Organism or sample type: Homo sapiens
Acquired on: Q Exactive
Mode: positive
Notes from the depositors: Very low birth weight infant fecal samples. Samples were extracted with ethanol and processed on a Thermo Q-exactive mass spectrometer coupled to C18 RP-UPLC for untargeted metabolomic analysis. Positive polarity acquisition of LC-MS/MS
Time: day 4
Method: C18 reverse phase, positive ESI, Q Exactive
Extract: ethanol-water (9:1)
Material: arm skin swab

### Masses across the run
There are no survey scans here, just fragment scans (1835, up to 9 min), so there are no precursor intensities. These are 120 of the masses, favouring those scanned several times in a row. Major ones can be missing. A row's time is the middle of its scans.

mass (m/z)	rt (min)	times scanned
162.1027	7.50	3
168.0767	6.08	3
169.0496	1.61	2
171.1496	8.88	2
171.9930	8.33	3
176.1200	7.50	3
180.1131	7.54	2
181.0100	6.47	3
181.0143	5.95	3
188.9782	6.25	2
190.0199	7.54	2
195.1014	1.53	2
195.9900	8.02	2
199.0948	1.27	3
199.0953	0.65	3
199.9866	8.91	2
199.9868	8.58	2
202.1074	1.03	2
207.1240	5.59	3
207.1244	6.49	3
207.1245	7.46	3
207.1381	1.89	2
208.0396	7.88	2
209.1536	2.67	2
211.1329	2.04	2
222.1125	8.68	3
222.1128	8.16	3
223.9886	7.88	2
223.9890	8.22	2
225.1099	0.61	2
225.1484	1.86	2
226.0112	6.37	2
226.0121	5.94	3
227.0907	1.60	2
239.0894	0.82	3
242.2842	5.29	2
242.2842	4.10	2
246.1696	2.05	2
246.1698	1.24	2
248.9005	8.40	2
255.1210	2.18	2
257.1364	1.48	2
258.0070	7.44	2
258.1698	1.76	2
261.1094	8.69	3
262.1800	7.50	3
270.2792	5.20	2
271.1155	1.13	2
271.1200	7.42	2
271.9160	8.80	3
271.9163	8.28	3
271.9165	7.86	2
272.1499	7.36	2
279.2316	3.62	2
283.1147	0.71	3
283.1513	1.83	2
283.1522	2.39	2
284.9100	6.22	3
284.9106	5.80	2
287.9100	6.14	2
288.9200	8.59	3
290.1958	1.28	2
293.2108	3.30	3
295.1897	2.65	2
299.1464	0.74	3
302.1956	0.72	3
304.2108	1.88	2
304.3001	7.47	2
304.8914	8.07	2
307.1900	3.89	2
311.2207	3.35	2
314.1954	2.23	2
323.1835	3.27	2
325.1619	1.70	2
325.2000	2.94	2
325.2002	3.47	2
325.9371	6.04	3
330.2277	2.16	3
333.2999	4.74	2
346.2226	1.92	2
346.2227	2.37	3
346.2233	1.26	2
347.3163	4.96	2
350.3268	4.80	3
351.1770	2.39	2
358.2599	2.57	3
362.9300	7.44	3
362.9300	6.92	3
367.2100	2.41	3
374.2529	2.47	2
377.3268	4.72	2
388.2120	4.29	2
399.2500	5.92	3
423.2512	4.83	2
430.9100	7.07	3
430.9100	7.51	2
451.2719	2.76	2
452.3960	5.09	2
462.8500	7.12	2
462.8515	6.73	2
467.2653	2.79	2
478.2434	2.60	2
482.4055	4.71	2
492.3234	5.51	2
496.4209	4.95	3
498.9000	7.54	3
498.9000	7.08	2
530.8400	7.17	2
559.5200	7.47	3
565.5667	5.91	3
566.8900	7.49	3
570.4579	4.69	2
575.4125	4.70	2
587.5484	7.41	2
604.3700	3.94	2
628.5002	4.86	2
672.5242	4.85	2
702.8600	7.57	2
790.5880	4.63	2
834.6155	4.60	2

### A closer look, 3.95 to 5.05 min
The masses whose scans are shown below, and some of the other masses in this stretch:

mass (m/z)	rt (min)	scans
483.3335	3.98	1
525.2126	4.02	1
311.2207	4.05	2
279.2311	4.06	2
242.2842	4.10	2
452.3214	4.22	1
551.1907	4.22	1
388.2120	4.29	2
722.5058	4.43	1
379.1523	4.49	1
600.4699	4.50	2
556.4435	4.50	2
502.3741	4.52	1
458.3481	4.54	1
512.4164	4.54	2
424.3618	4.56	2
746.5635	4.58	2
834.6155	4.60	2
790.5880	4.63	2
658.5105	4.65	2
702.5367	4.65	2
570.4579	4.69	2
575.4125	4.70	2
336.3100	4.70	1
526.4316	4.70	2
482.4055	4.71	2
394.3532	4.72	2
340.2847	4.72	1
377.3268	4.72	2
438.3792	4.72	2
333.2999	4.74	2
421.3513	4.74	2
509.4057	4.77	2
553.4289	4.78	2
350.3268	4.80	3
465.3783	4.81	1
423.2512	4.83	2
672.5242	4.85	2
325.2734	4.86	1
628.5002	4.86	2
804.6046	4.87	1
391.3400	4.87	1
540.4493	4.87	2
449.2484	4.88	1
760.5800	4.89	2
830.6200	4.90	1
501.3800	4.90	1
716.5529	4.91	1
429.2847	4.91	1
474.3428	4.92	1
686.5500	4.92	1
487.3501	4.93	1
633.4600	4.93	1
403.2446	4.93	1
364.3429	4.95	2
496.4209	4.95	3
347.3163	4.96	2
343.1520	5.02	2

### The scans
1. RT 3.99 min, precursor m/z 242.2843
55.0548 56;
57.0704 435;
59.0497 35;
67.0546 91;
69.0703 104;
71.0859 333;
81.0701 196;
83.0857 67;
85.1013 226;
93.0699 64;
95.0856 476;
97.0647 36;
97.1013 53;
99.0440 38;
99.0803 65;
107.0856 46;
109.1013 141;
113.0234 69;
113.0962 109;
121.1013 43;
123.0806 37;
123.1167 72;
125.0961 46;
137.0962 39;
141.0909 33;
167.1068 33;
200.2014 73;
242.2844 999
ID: Ion formula C16H36N+; adduct and structure open. A better scan would help confirm this.

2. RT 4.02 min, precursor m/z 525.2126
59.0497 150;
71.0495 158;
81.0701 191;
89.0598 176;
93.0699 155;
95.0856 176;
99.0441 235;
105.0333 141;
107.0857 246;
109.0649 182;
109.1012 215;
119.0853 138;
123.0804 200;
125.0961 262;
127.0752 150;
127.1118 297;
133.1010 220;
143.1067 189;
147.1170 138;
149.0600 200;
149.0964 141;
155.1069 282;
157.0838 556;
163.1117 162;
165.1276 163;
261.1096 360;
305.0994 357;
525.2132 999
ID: Small ions: 165.1276 C11H17O+, 163.1117 C11H15O+, 155.1069 C9H15O2+, 149.0964 C10H13O+, 147.1170 C11H15+, 143.1067 C8H15O2+, 133.1010 C10H13+, 127.1118 C8H15O+, 125.0961 C8H13O+, 123.0804 C8H11O+, 119.0853 C9H11+, 109.1012 C8H13+, 109.0649 C7H9O+, 107.0857 C8H11+, 99.0441 C5H7O2+, 95.0856 C7H11+, 93.0699 C7H9+, 89.0598 C4H9O2+, 81.0701 C6H9+, 71.0495 C4H7O+, 59.0497 C3H7O+. Possible markers: 89.0598 (polyethylene glycol unit). No formula scored well. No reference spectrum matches.

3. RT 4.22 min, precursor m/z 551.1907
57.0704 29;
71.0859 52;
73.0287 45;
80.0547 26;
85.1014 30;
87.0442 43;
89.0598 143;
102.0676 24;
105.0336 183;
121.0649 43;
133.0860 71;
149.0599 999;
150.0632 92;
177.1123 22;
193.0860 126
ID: Ion formula C30H31O10+; adduct and structure open. Another ion of the same compound would help confirm this. Estimated probability 0.97.
Assigned peaks:
- 71.0859 C5H11+
- 73.0287 C3H5O2+
- 87.0442 C4H7O2+
- 89.0598 C4H9O2+
- 105.0336 C7H5O+
- 121.0649 C8H9O+
- 133.0860 C6H13O3+
- 149.0599 C9H9O2+
- 193.0860 C11H13O3+

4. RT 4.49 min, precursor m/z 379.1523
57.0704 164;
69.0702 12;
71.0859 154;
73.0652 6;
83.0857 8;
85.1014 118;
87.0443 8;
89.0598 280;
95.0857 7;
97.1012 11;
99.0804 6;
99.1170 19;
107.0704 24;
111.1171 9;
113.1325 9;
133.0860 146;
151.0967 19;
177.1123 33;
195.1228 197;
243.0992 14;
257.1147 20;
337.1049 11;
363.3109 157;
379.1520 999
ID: Ion C21H24NaO5+, likely [M+Na]+ of C21H24O5; structure open. Estimated probability 0.89. Class: Benzene and substituted derivatives. Another ion of the same compound would help confirm this.
Assigned peaks:
- 57.0704 C4H9+
- 69.0702 C5H9+
- 71.0859 C5H11+
- 85.1014 C6H13+
- 97.1012 C7H13+
- 99.1170 C7H15+
- 107.0704 C4H11O3+
- 151.0967 C6H15O4+
- 243.0992 C13H16NaO3+ (C8H8O2 lost)
- 257.1147 C14H18NaO3+ (C7H6O2 lost)
- 379.1520 precursor

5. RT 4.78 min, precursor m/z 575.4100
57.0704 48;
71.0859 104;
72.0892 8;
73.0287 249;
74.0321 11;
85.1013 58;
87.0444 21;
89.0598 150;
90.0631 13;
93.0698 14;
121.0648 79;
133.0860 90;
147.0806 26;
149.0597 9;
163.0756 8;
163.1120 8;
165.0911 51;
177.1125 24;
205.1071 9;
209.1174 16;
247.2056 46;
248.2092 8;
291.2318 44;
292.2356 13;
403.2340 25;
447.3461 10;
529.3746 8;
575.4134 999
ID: Tentatively CCCCCCCCCCCCCOCCOCCOCCOCCOCCOCCOCCOCCO or a related isomer (C29H60O9, [M+Na]+). Another ion of the same compound would help confirm this. Estimated probability 0.51.
Assigned peaks:
- 57.0704 C4H9+
- 71.0859 C5H11+
- 73.0287 C3H5O2+
- 85.1013 C6H13+
- 87.0444 C4H7O2+
- 89.0598 C4H9O2+
- 93.0698 C7H9+
- 121.0648 C8H9O+
- 133.0860 C6H13O3+
- 147.0806 C10H11O+
- 165.0911 C10H13O2+
- 177.1125 C8H17O4+
- 209.1174 C12H17O3+
- 247.2056 C17H27O+
- 291.2318 C19H31O2+
- 575.4134 precursor

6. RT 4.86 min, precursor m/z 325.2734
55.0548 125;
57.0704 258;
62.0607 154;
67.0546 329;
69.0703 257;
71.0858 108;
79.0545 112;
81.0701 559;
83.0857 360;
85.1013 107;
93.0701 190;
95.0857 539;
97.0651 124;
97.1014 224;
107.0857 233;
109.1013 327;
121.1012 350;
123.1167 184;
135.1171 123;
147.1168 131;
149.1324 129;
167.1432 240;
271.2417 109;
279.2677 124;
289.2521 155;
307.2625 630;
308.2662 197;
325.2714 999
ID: Neutral losses: H2O to 307.2625, 2 H2O to 289.2521, CH2O2 to 279.2677, 3 H2O to 271.2417. Small ions: 167.1432 C11H19O+, 149.1324 C11H17+, 135.1171 C10H15+, 123.1167 C9H15+, 121.1012 C9H13+, 109.1013 C8H13+, 107.0857 C8H11+, 97.1014 C7H13+, 97.0651 C6H9O+, 95.0857 C7H11+, 93.0701 C7H9+, 85.1013 C6H13+, 83.0857 C6H11+, 81.0701 C6H9+, 79.0545 C6H7+, 71.0858 C5H11+, 69.0703 C5H9+, 67.0546 C5H7+, 62.0607 C2H8NO+, 57.0704 C4H9+, 55.0548 C4H7+. No formula scored well. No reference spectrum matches.

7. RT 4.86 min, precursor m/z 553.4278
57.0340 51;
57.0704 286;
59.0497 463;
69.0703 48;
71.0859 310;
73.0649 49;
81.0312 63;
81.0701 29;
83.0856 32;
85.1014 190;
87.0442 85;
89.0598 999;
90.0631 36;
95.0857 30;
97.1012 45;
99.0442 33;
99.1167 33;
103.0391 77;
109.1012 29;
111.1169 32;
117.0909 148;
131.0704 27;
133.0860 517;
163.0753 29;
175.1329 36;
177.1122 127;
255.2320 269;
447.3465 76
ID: Appears at about the same time as scan 5, and together they fit one molecule, C29H60O9, as [M+Na]+ there and [M+H]+ here. So this ion is probably C29H61O9+.
Structure candidates for C29H60O9 [M+H]+, most likely first:
- CCCCCCCCCCCCCOCCOCCOCCOCCOCCOCCOCCOCCO: 0.08
- CCCCCCCCCCCCOCC(C)OCCOCCOCCOCCOCCOCCOCCO: 0.06
- not listed: 0.86
Assigned peaks:
- 57.0340 C3H5O+
- 57.0704 C4H9+
- 59.0497 C3H7O+
- 69.0703 C5H9+
- 71.0859 C5H11+
- 73.0649 C4H9O+
- 85.1014 C6H13+
- 87.0442 C4H7O2+
- 89.0598 C4H9O2+
- 97.1012 C7H13+
- 103.0391 C4H7O3+
- 117.0909 C6H13O2+
- 133.0860 C6H13O3+
- 177.1122 C8H17O4+
- 255.2320 C16H31O2+

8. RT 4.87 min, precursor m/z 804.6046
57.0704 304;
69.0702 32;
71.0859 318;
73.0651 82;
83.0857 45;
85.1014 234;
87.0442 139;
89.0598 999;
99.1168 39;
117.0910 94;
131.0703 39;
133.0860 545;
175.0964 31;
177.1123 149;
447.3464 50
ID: Tentatively CCCCCCCCCCCCCCOCCOCCOCCOCCOCCOCCOCCOCCOCCOCCOCCOCCOCCO or a related isomer (C40H82O14, [M+NH4]+). Estimated probability 0.52.
Assigned peaks:
- 57.0704 C4H9+
- 71.0859 C5H11+
- 73.0651 C4H9O+
- 83.0857 C6H11+
- 85.1014 C6H13+
- 87.0442 C4H7O2+
- 89.0598 C4H9O2+
- 117.0910 C6H13O2+
- 133.0860 C6H13O3+
- 177.1123 C8H17O4+

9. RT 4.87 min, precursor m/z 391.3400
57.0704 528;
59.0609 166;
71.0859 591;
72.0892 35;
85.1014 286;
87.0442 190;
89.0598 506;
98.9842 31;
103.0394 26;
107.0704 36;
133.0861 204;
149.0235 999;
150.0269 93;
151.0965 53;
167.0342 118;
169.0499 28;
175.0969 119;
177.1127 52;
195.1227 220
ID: Best ion formula, uncertain: C22H47O5+. Estimated probability 0.72.
Assigned peaks:
- 57.0704 C4H9+
- 71.0859 C5H11+
- 85.1014 C6H13+
- 87.0442 C4H7O2+
- 151.0965 C6H15O4+
- 175.0969 C8H15O4+
- 195.1227 C8H19O5+ (C14H28 lost)

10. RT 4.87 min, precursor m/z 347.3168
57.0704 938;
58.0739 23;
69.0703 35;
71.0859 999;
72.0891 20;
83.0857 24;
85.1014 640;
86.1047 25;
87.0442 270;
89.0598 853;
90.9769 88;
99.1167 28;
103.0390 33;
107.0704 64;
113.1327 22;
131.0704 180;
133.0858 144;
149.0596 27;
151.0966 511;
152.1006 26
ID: Tentatively 2-[2-(2-tetradecoxyethoxy)ethoxy]ethanol, CCCCCCCCCCCCCCOCCOCCOCCO or a related isomer (C20H42O4, [M+H]+). Estimated probability 0.69.
Assigned peaks:
- 57.0704 C4H9+
- 71.0859 C5H11+
- 85.1014 C6H13+
- 87.0442 C4H7O2+
- 107.0704 C4H11O3+
- 131.0704 C6H11O3+
- 151.0966 C6H15O4+ (C14H28 lost)

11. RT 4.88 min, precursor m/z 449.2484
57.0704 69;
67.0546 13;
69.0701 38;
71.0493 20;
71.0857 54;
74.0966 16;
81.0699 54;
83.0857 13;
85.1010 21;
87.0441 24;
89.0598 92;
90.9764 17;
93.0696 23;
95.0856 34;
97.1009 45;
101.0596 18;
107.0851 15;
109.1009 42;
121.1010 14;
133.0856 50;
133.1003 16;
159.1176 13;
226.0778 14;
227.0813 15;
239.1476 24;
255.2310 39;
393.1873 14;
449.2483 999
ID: Neutral losses: C4H8 to 393.1873. Small ions: 159.1176 C12H15+, 121.1010 C9H13+, 109.1009 C8H13+, 107.0851 C8H11+, 97.1009 C7H13+, 95.0856 C7H11+, 93.0696 C7H9+, 89.0598 C4H9O2+, 87.0441 C4H7O2+, 85.1010 C6H13+, 83.0857 C6H11+, 81.0699 C6H9+, 74.0966 C4H12N+, 71.0857 C5H11+, 71.0493 C4H7O+, 69.0701 C5H9+, 67.0546 C5H7+, 57.0704 C4H9+. Possible markers: 89.0598 (polyethylene glycol unit). Candidate ion formulas, none certain: C20H37N2O9+, score 0.20. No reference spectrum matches.

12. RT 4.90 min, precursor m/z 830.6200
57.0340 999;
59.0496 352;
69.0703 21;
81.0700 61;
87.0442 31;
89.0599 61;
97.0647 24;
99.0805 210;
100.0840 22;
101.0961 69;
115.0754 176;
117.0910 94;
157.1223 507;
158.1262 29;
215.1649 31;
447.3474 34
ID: Best ion formula, uncertain: C42H88NO14+. Estimated probability 0.56.
Structure candidates for C42H84O14 [M+NH4]+, most likely first:
- C=CCOCC(C)OCC(C)OCC(C)OCC(C)OCC(C)OCC(C)OCC(C)OCC(C)OCC(C)OCC(C)OCC(C)OCC(C)OCC(C)O (in silico): 0.08
- C=CCOC(C)COC(C)COC(C)COC(C)COC(C)COC(C)COC(C)COC(C)COC(C)COC(C)COC(C)COC(C)COC(C)CO (in silico): 0.05
- not listed: 0.87
Assigned peaks:
- 57.0340 C3H5O+
- 59.0496 C3H7O+
- 81.0700 C6H9+
- 89.0599 C4H9O2+
- 99.0805 C6H11O+
- 101.0961 C6H13O+
- 115.0754 C6H11O2+
- 117.0910 C6H13O2+
- 157.1223 C9H17O2+

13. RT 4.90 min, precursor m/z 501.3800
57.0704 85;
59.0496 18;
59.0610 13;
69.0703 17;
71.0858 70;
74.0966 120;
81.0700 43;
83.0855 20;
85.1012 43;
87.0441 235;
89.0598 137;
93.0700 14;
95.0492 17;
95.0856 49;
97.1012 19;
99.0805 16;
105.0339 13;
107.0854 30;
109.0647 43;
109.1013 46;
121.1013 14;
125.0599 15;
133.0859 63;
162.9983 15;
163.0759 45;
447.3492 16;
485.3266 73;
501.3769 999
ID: Best ion formula, uncertain: C28H53O7+. A better scan would help confirm this. Estimated probability 0.74.
Assigned peaks:
- 57.0704 C4H9+
- 59.0496 C3H7O+
- 69.0703 C5H9+
- 71.0858 C5H11+
- 81.0700 C6H9+
- 83.0855 C6H11+
- 85.1012 C6H13+
- 87.0441 C4H7O2+
- 93.0700 C7H9+
- 95.0492 C6H7O+
- 95.0856 C7H11+
- 97.1012 C7H13+
- 99.0805 C6H11O+
- 105.0339 C7H5O+
- 107.0854 C8H11+
- 109.0647 C7H9O+
- 109.1013 C8H13+
- 121.1013 C9H13+
- 125.0599 C7H9O2+
- 163.0759 C10H11O2+
- 447.3492 C28H47O4+ (3 H2O lost)
- 501.3769 precursor

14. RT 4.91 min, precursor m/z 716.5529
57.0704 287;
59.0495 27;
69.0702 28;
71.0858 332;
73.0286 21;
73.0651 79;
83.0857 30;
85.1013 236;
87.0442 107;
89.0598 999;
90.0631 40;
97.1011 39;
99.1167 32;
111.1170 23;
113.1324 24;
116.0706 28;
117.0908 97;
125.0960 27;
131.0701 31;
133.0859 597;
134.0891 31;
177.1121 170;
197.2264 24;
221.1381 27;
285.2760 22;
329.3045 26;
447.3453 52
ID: Tentatively CCCCCCCCCCCCCCOCCOCCOCCOCCOCCOCCOCCOCCOCCOCCOCCO or a related isomer (C36H74O12, [M+NH4]+). Estimated probability 0.56. Class: Organooxygen compounds.
Assigned peaks:
- 57.0704 C4H9+
- 71.0858 C5H11+
- 73.0651 C4H9O+
- 85.1013 C6H13+
- 87.0442 C4H7O2+
- 89.0598 C4H9O2+
- 117.0908 C6H13O2+
- 133.0859 C6H13O3+
- 177.1121 C8H17O4+

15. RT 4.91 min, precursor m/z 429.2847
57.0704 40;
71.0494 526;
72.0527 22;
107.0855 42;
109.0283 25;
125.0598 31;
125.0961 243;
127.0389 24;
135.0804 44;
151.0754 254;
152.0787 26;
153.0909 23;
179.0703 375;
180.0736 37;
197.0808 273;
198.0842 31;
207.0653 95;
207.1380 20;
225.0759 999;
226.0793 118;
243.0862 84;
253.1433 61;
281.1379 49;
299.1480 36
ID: Ion C23H41O7+, likely [M+H]+ of C23H40O7; structure open. Estimated probability 0.89.
Assigned peaks:
- 57.0704 C4H9+
- 71.0494 C4H7O+
- 107.0855 C8H11+
- 125.0961 C8H13O+
- 135.0804 C9H11O+
- 151.0754 C9H11O2+
- 179.0703 C10H11O3+
- 197.0808 C10H13O4+
- 207.0653 C11H11O4+
- 225.0759 C11H13O5+
- 243.0862 C11H15O6+ (C12H26O lost)
- 253.1433 C14H21O4+ (C9H20O3 lost)

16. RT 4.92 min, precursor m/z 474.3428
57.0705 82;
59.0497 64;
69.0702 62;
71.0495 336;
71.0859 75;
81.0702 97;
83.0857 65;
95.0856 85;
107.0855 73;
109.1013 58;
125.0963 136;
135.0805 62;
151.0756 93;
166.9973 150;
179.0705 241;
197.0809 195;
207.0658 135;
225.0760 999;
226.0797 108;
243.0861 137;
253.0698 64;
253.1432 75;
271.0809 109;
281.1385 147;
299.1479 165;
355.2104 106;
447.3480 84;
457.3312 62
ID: Small ions: 135.0805 C9H11O+, 125.0963 C8H13O+, 109.1013 C8H13+, 107.0855 C8H11+, 95.0856 C7H11+, 83.0857 C6H11+, 81.0702 C6H9+, 71.0859 C5H11+, 71.0495 C4H7O+, 69.0702 C5H9+, 59.0497 C3H7O+, 57.0705 C4H9+. No formula scored well. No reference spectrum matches.

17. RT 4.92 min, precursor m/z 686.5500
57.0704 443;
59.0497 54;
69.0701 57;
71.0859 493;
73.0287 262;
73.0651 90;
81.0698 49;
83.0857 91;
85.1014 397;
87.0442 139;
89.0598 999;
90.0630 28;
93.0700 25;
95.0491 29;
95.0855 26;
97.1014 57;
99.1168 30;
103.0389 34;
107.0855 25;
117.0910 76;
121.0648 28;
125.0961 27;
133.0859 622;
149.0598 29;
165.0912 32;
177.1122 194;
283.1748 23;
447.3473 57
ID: Small ions: 133.0859 C6H13O3+, 117.0910 C6H13O2+, 97.1014 C7H13+, 89.0598 C4H9O2+, 87.0442 C4H7O2+, 85.1014 C6H13+, 83.0857 C6H11+, 73.0651 C4H9O+, 73.0287 C3H5O2+, 71.0859 C5H11+, 69.0701 C5H9+, 59.0497 C3H7O+, 57.0704 C4H9+. Possible markers: 133.0859 (polyethylene glycol unit), 89.0598 (polyethylene glycol unit). No formula scored well. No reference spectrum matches.

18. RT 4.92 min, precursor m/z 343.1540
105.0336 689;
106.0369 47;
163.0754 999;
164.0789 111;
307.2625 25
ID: Tentatively Di(propylene glycol) dibenzoate, CC(COCC(C)OC(=O)c1ccccc1)OC(=O)c1ccccc1 (C20H22O5, [M+H]+). Estimated probability 0.61.
Structure candidates for C20H22O5 [M+H]+, most likely first:
- Di(propylene glycol) dibenzoate, CC(COCC(C)OC(=O)c1ccccc1)OC(=O)c1ccccc1: 0.61
- 2-(2-benzoyloxypropoxy)propyl benzoate, CC(COC(=O)c1ccccc1)OCC(C)OC(=O)c1ccccc1: 0.11
- 3-(3-benzoyloxypropoxy)propyl benzoate, O=C(OCCCOCCCOC(=O)c1ccccc1)c1ccccc1: 0.10
- 2-(1-benzoyloxypropan-2-yloxy)propyl benzoate, CC(COC(=O)c1ccccc1)OC(C)COC(=O)c1ccccc1: 0.09
- not listed: 0.09
Assigned peaks:
- 105.0336 C7H5O+
- 163.0754 C10H11O2+ (C10H12O3 lost)

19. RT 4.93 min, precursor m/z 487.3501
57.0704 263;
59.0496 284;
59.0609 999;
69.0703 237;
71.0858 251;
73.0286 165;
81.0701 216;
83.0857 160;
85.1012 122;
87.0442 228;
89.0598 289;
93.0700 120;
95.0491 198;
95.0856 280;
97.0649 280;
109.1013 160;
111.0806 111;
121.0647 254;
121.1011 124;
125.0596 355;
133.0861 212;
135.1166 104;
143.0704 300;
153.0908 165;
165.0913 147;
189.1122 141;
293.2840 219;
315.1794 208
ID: Small ions: 143.0704 C7H11O3+, 135.1166 C10H15+, 133.0861 C6H13O3+, 125.0596 C7H9O2+, 121.1011 C9H13+, 121.0647 C8H9O+, 111.0806 C7H11O+, 109.1013 C8H13+, 97.0649 C6H9O+, 95.0856 C7H11+, 95.0491 C6H7O+, 93.0700 C7H9+, 89.0598 C4H9O2+, 87.0442 C4H7O2+, 85.1012 C6H13+, 83.0857 C6H11+, 81.0701 C6H9+, 73.0286 C3H5O2+, 71.0858 C5H11+, 69.0703 C5H9+, 59.0609 C2H7N2+, 59.0496 C3H7O+, 57.0704 C4H9+. Possible markers: 133.0861 (polyethylene glycol unit), 89.0598 (polyethylene glycol unit). No formula scored well. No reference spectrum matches.

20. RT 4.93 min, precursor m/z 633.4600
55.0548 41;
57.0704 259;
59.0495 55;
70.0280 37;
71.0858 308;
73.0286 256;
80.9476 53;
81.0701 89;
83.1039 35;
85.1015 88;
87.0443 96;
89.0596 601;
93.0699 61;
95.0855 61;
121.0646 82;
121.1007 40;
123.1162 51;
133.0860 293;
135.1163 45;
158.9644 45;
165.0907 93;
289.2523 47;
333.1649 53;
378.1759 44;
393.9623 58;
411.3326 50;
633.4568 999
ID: Small ions: 135.1163 C10H15+, 133.0860 C6H13O3+, 123.1162 C9H15+, 121.1007 C9H13+, 95.0855 C7H11+, 93.0699 C7H9+, 89.0596 C4H9O2+, 87.0443 C4H7O2+, 85.1015 C6H13+, 81.0701 C6H9+, 73.0286 C3H5O2+, 71.0858 C5H11+, 70.0280 C3H4NO+, 59.0495 C3H7O+, 57.0704 C4H9+, 55.0548 C4H7+. Possible markers: 133.0860 (polyethylene glycol unit), 89.0596 (polyethylene glycol unit). Candidate ion formulas, none certain: C34H65O10+, score 0.09. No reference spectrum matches.

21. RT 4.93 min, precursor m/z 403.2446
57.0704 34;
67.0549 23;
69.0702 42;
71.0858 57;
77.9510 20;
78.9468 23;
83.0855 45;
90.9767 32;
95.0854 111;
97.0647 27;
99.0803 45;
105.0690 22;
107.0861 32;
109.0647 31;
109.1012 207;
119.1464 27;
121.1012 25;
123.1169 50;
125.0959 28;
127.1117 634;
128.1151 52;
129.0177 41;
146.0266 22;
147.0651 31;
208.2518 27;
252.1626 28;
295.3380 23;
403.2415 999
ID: Small ions: 127.1117 C8H15O+, 123.1169 C9H15+, 109.1012 C8H13+, 99.0803 C6H11O+, 95.0854 C7H11+, 83.0855 C6H11+, 71.0858 C5H11+, 69.0702 C5H9+, 57.0704 C4H9+. Candidate ion formulas, none certain: C19H35N2O7+, score 0.14. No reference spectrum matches.

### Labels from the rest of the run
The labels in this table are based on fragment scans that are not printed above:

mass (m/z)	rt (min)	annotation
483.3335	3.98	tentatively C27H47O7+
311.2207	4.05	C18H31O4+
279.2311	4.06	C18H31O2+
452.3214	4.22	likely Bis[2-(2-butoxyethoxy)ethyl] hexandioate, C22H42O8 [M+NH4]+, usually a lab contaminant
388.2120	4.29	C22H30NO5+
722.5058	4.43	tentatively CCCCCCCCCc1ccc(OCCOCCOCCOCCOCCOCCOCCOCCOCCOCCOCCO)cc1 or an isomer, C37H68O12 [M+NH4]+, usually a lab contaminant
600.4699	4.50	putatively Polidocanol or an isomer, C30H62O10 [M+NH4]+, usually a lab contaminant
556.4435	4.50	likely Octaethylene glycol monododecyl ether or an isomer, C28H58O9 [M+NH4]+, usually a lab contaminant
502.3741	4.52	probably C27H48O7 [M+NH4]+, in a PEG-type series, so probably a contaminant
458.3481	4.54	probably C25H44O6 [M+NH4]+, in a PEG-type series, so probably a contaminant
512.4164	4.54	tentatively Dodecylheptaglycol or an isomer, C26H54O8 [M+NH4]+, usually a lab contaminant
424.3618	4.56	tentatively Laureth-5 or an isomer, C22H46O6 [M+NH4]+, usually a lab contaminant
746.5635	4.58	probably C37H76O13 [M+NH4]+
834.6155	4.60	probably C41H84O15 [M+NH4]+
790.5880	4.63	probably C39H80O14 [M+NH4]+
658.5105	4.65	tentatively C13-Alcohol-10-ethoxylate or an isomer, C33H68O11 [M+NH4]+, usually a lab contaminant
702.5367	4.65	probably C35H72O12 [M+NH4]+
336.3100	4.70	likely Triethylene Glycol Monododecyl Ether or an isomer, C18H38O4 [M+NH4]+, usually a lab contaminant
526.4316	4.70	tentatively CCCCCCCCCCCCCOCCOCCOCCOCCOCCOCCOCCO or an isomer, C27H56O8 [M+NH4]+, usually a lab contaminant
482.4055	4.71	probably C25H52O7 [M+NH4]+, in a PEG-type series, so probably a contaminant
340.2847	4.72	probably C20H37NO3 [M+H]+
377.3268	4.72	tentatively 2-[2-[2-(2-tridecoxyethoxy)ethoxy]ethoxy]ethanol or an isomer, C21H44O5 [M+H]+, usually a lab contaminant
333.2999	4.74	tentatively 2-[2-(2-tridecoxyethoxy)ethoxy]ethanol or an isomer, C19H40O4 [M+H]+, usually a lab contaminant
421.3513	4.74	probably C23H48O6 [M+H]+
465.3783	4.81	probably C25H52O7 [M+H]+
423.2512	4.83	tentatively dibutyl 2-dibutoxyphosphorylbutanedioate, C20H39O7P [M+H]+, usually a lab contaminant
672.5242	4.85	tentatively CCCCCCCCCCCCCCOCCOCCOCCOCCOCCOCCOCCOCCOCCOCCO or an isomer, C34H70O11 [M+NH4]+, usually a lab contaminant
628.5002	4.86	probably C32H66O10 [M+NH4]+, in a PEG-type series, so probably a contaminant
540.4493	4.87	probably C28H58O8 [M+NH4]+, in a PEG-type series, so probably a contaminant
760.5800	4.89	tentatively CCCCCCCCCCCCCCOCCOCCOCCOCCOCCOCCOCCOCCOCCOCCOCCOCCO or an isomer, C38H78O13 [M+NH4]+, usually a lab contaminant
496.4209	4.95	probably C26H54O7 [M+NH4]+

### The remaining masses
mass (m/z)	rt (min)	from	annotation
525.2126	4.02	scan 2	not assigned
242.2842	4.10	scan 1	probably C16H36N+
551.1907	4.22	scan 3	probably C30H31O10+
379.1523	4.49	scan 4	probably C21H24O5 [M+Na]+
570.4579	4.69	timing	probably [M+NH4]+ of the molecule that gives 575.4125 (tentatively CCCCCCCCCCCCCOCCOCCOCCOCCOCCOCCOCCOCCO or an isomer), usually a lab contaminant
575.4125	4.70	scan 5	tentatively CCCCCCCCCCCCCOCCOCCOCCOCCOCCOCCOCCOCCO or an isomer, C29H60O9 [M+Na]+, usually a lab contaminant
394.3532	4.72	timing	probably [M+NH4]+ of the molecule that gives 377.3268 (C21H44O5), usually a lab contaminant
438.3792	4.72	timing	probably [M+NH4]+ of the molecule that gives 421.3513 (C23H48O6)
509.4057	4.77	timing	probably [M+H]+ of the molecule that gives 526.4316 (tentatively CCCCCCCCCCCCCOCCOCCOCCOCCOCCOCCOCCO or an isomer), usually a lab contaminant
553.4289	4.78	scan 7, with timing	probably [M+H]+ of the molecule that gives 575.4125 (tentatively CCCCCCCCCCCCCOCCOCCOCCOCCOCCOCCOCCOCCO or an isomer), usually a lab contaminant
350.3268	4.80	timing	probably [M+NH4]+ of the molecule that gives 333.2999 (tentatively 2-[2-(2-tridecoxyethoxy)ethoxy]ethanol or an isomer), usually a lab contaminant
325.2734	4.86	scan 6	not assigned
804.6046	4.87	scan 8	tentatively CCCCCCCCCCCCCCOCCOCCOCCOCCOCCOCCOCCOCCOCCOCCOCCOCCOCCO or an isomer, C40H82O14 [M+NH4]+, usually a lab contaminant
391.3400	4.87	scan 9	tentatively C22H47O5+
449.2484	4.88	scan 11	not assigned
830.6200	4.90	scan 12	tentatively C42H88NO14+
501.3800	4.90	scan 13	tentatively C28H53O7+
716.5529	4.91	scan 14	tentatively CCCCCCCCCCCCCCOCCOCCOCCOCCOCCOCCOCCOCCOCCOCCOCCO or an isomer, C36H74O12 [M+NH4]+, usually a lab contaminant
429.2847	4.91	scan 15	probably C23H40O7 [M+H]+
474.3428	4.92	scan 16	not assigned
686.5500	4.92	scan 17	not assigned
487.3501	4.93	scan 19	not assigned
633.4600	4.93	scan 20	not assigned
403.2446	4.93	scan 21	not assigned
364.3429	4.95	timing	probably [M+NH4]+ of the molecule that gives 347.3163 (tentatively 2-[2-(2-tetradecoxyethoxy)ethoxy]ethanol or an isomer), usually a lab contaminant
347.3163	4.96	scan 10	tentatively 2-[2-(2-tetradecoxyethoxy)ethoxy]ethanol or an isomer, C20H42O4 [M+H]+, usually a lab contaminant
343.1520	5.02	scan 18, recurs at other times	tentatively Di(propylene glycol) dibenzoate, C20H22O5 [M+H]+, usually a lab contaminant (perhaps background, or a peak's tail)

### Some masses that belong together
- At 4.70 min, 3 masses probably come from one molecule, tentatively CCCCCCCCCCCCCOCCOCCOCCOCCOCCOCCOCCOCCO or an isomer (C29H60O9), usually a lab contaminant: 575.4125 [M+Na]+, 553.4289 [M+H]+ and 570.4579 [M+NH4]+.
- At 4.70 min, 2 masses probably come from one molecule, tentatively CCCCCCCCCCCCCOCCOCCOCCOCCOCCOCCOCCO or an isomer (C27H56O8), usually a lab contaminant: 526.4316 [M+NH4]+ and 509.4057 [M+H]+.
- At 4.72 min, 2 masses probably come from one molecule, tentatively 2-[2-[2-(2-tridecoxyethoxy)ethoxy]ethoxy]ethanol or an isomer (C21H44O5), usually a lab contaminant: 377.3268 [M+H]+ and 394.3532 [M+NH4]+.
- At 4.74 min, 2 masses probably come from one molecule, tentatively 2-[2-(2-tridecoxyethoxy)ethoxy]ethanol or an isomer (C19H40O4), usually a lab contaminant: 333.2999 [M+H]+ and 350.3268 [M+NH4]+.
- At 4.74 min, 2 masses probably come from one molecule, C23H48O6: 421.3513 [M+H]+ and 438.3792 [M+NH4]+.
- At 4.96 min, 2 masses probably come from one molecule, tentatively 2-[2-(2-tetradecoxyethoxy)ethoxy]ethanol or an isomer (C20H42O4), usually a lab contaminant: 347.3163 [M+H]+ and 364.3429 [M+NH4]+.